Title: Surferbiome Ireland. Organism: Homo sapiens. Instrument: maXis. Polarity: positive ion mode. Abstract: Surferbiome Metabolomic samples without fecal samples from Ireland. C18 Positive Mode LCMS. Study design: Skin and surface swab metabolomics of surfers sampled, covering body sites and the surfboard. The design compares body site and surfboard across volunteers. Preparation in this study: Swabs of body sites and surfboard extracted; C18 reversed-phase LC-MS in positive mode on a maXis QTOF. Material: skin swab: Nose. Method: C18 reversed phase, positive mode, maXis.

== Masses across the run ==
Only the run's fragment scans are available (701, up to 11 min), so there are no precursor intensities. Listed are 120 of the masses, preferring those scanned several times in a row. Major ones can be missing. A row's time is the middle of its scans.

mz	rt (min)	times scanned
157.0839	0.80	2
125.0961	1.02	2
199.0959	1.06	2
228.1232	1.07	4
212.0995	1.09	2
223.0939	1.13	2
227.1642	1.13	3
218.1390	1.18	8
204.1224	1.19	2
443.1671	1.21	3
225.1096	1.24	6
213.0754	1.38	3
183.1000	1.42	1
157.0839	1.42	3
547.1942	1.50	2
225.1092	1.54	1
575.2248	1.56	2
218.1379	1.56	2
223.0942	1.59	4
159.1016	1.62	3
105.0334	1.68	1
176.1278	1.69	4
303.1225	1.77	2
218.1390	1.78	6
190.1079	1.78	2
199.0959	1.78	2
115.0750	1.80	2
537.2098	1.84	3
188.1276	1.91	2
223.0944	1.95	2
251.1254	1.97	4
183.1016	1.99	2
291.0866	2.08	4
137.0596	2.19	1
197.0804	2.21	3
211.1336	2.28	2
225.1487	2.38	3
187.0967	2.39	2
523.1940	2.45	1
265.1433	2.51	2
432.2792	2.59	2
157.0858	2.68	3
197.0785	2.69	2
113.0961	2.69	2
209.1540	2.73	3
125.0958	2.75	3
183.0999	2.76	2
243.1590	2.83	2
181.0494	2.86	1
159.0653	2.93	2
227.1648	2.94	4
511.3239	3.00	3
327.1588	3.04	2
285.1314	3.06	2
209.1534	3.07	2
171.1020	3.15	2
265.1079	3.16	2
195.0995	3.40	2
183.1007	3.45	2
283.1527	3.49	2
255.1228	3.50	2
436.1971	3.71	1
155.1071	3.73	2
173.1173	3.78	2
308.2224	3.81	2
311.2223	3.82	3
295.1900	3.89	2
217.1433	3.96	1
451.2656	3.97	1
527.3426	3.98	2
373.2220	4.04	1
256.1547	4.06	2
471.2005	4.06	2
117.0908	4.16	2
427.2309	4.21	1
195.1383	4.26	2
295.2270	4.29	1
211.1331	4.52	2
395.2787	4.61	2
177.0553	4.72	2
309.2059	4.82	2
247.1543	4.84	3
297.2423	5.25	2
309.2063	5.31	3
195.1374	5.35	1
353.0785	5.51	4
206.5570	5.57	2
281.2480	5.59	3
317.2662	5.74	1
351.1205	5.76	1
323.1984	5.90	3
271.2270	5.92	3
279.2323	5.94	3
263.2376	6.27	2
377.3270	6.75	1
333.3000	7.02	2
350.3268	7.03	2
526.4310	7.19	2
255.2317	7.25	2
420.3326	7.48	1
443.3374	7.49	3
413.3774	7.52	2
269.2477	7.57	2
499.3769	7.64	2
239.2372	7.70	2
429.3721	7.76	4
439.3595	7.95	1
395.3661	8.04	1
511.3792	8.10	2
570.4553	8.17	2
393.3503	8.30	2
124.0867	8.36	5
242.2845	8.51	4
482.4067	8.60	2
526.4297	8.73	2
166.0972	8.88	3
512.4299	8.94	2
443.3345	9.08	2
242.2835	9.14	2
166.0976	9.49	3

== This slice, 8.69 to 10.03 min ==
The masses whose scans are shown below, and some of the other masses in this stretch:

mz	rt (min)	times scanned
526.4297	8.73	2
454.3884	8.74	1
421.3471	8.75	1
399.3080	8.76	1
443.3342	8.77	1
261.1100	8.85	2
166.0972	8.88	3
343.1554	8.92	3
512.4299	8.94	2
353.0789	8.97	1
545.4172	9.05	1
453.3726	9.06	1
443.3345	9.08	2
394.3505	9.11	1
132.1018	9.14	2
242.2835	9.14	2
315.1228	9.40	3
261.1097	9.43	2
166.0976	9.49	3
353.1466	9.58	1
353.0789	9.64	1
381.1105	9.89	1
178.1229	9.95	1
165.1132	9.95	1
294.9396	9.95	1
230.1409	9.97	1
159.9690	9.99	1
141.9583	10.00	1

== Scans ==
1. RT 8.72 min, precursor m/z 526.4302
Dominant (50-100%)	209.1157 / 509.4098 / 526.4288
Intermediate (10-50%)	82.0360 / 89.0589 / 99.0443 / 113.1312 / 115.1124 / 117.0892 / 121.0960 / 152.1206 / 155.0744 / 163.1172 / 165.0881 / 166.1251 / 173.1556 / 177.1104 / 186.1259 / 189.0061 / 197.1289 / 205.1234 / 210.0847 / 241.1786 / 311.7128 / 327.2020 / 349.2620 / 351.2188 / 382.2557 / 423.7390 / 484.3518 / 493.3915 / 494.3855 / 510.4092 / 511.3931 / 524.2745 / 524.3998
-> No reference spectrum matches. No confident formula. By mass alone: 115.1124 C7H15O+, 99.0443 C5H7O2+, 89.0589 C4H9O2+. Commonly read as 89.0589 (polyethylene glycol unit), though other structures fit.

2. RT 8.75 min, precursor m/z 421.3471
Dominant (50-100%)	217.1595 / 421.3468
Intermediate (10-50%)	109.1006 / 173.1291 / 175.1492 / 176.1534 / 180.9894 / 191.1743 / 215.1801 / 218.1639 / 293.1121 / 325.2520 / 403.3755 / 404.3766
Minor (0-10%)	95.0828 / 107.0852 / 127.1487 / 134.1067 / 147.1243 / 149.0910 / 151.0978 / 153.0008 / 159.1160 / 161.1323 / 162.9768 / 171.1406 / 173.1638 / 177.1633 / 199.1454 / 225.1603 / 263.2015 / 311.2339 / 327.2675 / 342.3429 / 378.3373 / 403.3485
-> Ion formula probably C30H45O+.
Fragment ions:
  107.0852 = C8H11+
  109.1006 = C8H13+
  127.1487 = C9H19+
  159.1160 = C12H15+
  161.1323 = C12H17+
  175.1492 = C13H19+
  177.1633 = C13H21+
  215.1801 = C16H23+
  217.1595 = C15H21O+
  325.2520 = C23H33O+
  327.2675 = C23H35O+
  421.3468 = C30H45O+ (precursor)

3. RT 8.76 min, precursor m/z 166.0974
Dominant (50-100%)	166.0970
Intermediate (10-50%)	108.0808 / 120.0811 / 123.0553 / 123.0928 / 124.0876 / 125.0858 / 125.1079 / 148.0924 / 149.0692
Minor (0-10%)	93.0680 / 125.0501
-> Ion formula probably C8H12N3O+.

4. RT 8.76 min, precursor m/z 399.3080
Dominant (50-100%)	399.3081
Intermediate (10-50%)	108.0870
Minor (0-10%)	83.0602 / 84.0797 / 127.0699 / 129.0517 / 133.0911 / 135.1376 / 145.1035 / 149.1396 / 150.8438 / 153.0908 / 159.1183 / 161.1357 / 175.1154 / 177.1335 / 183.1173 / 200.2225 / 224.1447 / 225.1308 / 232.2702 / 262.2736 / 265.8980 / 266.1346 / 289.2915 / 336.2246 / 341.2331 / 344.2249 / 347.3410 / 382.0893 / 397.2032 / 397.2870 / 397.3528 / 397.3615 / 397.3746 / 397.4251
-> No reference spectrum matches. No confident formula. By mass alone: 149.1396 C5H17N4O+, 83.0602 C4H7N2+.

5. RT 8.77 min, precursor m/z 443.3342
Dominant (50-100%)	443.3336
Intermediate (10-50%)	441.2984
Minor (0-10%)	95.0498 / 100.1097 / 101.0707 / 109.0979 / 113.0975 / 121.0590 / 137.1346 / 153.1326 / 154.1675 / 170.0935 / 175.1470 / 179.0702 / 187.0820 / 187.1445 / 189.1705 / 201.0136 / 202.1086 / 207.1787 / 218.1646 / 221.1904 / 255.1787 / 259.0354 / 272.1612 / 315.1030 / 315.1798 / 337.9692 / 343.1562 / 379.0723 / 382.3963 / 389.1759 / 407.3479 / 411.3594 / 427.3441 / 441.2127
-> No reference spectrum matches. No confident formula. By mass alone: 101.0707 C4H9N2O+, 95.0498 C6H7O+.

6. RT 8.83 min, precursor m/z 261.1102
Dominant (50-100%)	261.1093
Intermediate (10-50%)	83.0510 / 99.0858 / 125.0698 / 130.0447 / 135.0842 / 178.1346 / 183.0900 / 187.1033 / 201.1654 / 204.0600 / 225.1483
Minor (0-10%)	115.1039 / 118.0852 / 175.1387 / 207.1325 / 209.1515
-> Ion formula probably C13H18NaO4+. This ion alone may not settle the call.

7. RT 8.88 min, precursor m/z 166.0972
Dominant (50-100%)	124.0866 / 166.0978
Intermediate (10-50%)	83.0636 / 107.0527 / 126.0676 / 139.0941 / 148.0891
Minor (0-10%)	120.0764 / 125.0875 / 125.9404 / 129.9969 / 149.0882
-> Likely formula C8H11N3O ([M+H]+, ion C8H12N3O+). Likely class: Organonitrogen compounds. A better scan would help confirm this.
Fragment ions:
  124.0866 = C6H10N3+
  166.0978 = C8H12N3O+ (precursor)

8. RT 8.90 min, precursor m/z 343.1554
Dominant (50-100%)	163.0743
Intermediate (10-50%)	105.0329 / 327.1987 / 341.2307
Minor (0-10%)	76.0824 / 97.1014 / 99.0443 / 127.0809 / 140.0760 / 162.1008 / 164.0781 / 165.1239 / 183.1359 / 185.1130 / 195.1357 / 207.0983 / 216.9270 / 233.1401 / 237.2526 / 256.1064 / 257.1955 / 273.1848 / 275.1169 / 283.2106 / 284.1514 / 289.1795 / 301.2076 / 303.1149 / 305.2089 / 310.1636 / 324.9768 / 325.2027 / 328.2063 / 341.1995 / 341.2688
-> Tentatively Di(propylene glycol) dibenzoate, CC(COCC(C)OC(=O)c1ccccc1)OC(=O)c1ccccc1 (C20H22O5, [M+H]+).
Fragment ions:
  97.1014 = C7H13+
  99.0443 = C5H7O2+
  105.0329 = C7H5O+
  163.0743 = C10H11O2+
Structure candidates for C20H22O5 [M+H]+, most likely first:
  0.54 Di(propylene glycol) dibenzoate, CC(COCC(C)OC(=O)c1ccccc1)OC(=O)c1ccccc1
  0.07 2-(2-benzoyloxypropoxy)propyl benzoate, CC(COC(=O)c1ccccc1)OCC(C)OC(=O)c1ccccc1
  0.07 3-(3-benzoyloxypropoxy)propyl benzoate, O=C(OCCCOCCCOC(=O)c1ccccc1)c1ccccc1
  0.32 other

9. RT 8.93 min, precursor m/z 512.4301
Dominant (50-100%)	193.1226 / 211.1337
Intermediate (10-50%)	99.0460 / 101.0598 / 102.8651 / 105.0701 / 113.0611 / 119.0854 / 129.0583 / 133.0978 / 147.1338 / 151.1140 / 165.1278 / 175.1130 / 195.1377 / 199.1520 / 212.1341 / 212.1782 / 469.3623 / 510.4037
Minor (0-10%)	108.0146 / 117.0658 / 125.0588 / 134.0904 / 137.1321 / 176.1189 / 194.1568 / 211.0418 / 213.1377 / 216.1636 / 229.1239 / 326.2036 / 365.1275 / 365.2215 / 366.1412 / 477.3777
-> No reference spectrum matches. No confident formula. By mass alone: 165.1278 C11H17O+, 137.1321 C10H17+, 119.0854 C9H11+, 117.0658 C4H9N2O2+, 105.0701 C8H9+.

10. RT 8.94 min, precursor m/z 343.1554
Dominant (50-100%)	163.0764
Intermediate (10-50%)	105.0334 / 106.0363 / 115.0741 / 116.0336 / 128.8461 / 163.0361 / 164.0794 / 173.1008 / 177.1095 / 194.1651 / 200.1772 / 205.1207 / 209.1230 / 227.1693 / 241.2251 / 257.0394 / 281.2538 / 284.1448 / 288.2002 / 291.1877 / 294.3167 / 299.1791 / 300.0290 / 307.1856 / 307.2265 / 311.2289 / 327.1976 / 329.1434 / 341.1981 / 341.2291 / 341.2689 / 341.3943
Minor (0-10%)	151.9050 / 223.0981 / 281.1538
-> Likely formula C20H22O5 ([M+H]+, ion C20H23O5+). Some main peaks are unassigned, so the spectrum may be mixed.

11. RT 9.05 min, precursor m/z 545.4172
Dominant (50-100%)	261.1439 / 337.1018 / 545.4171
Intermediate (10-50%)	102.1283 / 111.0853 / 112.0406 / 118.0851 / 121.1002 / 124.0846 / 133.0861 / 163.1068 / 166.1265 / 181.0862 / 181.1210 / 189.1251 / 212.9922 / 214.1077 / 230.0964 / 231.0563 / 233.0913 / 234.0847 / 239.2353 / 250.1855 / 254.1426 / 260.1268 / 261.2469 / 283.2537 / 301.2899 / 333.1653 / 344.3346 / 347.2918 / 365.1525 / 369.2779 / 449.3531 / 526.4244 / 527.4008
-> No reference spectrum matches. No confident formula. By mass alone: 163.1068 C6H15N2O3+, 102.1283 C6H16N+.

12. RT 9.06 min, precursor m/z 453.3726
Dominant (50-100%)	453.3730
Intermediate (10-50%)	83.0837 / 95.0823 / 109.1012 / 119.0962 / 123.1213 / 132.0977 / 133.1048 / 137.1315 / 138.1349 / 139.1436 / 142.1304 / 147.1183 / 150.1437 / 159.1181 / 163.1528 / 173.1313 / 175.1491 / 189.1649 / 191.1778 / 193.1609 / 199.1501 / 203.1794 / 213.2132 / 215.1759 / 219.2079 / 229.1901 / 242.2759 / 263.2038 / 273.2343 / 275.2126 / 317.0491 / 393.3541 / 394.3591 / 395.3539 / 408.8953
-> Ion formula probably C31H49O2+.

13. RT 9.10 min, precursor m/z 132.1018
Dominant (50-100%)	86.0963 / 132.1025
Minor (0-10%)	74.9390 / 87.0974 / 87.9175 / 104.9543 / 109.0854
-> Likely formula C6H13NO2 ([M+H]+, ion C6H14NO2+).
Fragment ions:
  86.0963 = C5H12N+
  132.1025 = C6H14NO2+ (precursor)
Structure candidates for C6H13NO2 [M+H]+, most likely first:
  0.25 Leucine, CC(C)CC(N)C(=O)O
  0.03 Isoleucine, CCC(C)C(N)C(=O)O
  0.72 other

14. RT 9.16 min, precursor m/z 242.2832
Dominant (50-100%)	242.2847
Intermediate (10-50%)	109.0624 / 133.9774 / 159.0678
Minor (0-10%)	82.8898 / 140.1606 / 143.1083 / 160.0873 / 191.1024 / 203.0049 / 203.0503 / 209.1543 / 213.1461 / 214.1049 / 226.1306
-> Ion formula probably C16H36N+. A better scan would help confirm this.

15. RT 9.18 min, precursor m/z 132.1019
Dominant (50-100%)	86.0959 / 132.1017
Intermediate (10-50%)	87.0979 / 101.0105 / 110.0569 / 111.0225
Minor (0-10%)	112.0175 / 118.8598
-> Likely formula C6H13NO2 ([M+H]+, ion C6H14NO2+). A better scan would help confirm this.
Fragment ions:
  86.0959 = C5H12N+
  132.1017 = C6H14NO2+ (precursor)
Structure candidates for C6H13NO2 [M+H]+, most likely first:
  0.23 Leucine, CC(C)CC(N)C(=O)O
  0.05 Isoleucine, CCC(C)C(N)C(=O)O
  0.72 other

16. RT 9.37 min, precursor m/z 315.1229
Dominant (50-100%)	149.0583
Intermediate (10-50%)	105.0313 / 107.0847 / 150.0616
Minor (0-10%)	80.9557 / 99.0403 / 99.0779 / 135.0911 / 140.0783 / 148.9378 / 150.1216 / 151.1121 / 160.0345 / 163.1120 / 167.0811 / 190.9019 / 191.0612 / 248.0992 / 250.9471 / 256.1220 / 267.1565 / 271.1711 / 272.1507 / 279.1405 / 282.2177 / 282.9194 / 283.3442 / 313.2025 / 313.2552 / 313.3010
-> Likely formula C18H18O5 ([M+H]+, ion C18H19O5+).

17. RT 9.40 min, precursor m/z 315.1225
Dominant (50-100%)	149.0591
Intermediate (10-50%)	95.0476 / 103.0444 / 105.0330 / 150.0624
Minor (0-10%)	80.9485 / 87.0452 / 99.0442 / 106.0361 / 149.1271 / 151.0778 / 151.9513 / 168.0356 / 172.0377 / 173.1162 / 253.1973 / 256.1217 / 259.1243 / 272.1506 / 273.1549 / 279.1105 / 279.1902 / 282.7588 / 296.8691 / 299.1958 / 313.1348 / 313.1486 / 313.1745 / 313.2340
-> [M+H]+ of C18H18O5; a weak lead is Diethylene glycol dibenzoate, O=C(OCCOCCOC(=O)c1ccccc1)c1ccccc1 or something close to it.
Fragment ions:
  99.0442 = C5H7O2+
  105.0330 = C7H5O+
  149.0591 = C9H9O2+
Structure candidates for C18H18O5 [M+H]+, most likely first:
  0.43 Diethylene glycol dibenzoate, O=C(OCCOCCOC(=O)c1ccccc1)c1ccccc1
  0.57 other

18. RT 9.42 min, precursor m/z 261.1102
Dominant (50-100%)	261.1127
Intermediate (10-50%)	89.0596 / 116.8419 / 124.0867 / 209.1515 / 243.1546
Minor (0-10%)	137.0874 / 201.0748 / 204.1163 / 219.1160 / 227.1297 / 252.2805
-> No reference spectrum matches. No confident formula. By mass alone: 124.0867 C6H10N3+, 89.0596 C4H9O2+. Commonly read as 89.0596 (polyethylene glycol unit), though other structures fit.

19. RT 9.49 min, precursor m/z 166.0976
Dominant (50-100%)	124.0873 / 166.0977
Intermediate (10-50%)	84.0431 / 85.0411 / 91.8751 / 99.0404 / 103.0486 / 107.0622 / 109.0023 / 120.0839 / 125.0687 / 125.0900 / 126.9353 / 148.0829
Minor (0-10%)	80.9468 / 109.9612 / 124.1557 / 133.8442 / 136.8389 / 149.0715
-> Ion formula probably C8H12N3O+.

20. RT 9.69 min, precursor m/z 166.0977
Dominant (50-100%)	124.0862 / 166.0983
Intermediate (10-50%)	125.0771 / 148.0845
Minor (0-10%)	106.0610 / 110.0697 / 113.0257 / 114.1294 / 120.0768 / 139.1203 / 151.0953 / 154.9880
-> Likely formula C8H11N3O ([M+H]+, ion C8H12N3O+).
Fragment ions:
  124.0862 = C6H10N3+
  166.0983 = C8H12N3O+ (precursor)
Structure candidates for C8H11N3O [M+H]+, most likely first:
  0.27 N-(4,6-dimethylpyrimidin-2-yl)acetamide, CC(=O)Nc1nc(C)cc(C)n1
  0.05 N-(2,4-diaminophenyl)acetamide, CC(=O)Nc1ccc(N)cc1N
  0.68 other

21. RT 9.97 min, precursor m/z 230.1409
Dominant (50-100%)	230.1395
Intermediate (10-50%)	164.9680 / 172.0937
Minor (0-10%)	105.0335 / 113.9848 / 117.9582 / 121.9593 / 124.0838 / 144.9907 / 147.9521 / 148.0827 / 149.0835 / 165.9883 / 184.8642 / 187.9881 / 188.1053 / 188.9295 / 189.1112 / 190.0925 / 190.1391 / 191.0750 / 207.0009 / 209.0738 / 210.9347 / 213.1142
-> Ion formula probably C12H16N5+. The call may need more than this one scan.

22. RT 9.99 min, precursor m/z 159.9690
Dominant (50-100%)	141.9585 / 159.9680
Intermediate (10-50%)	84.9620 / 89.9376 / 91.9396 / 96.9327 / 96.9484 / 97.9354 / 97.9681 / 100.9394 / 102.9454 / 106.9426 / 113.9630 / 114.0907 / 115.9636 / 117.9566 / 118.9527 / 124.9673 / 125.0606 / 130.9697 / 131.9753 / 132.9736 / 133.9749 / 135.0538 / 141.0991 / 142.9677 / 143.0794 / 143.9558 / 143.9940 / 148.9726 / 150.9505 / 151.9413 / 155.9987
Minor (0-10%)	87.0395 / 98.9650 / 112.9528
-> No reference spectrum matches. No confident formula. Neutral losses: H2O to 141.9585, CH2O2 to 113.9630.

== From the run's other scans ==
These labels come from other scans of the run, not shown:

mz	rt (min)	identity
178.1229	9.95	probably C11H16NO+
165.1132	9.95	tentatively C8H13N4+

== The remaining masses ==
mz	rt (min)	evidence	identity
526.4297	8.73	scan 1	not assigned
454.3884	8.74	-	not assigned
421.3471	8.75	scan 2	tentatively C30H45O+
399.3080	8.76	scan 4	not assigned
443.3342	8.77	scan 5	not assigned
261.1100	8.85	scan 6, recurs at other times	tentatively C13H18NaO4+ (perhaps background, or a peak's tail)
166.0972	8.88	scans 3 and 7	probably C8H11N3O [M+H]+
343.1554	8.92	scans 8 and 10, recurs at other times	tentatively Di(propylene glycol) dibenzoate, C20H22O5 [M+H]+, usually a lab contaminant (perhaps background, or a peak's tail)
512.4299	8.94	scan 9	not assigned
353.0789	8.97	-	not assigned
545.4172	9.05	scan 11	not assigned
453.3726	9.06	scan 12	tentatively C31H49O2+
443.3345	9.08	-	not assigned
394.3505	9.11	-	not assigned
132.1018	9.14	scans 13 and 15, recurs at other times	probably C6H13NO2 [M+H]+ (perhaps background, or a peak's tail)
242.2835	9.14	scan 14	tentatively C16H36N+
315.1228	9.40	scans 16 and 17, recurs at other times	tentatively Diethylene glycol dibenzoate or an isomer, C18H18O5 [M+H]+, usually a lab contaminant (perhaps background, or a peak's tail)
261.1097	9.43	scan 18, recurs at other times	not assigned (perhaps background, or a peak's tail)
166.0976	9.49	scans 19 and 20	probably C8H11N3O [M+H]+
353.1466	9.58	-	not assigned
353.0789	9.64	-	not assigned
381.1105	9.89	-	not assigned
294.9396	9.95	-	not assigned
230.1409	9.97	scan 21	tentatively C12H16N5+
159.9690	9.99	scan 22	not assigned
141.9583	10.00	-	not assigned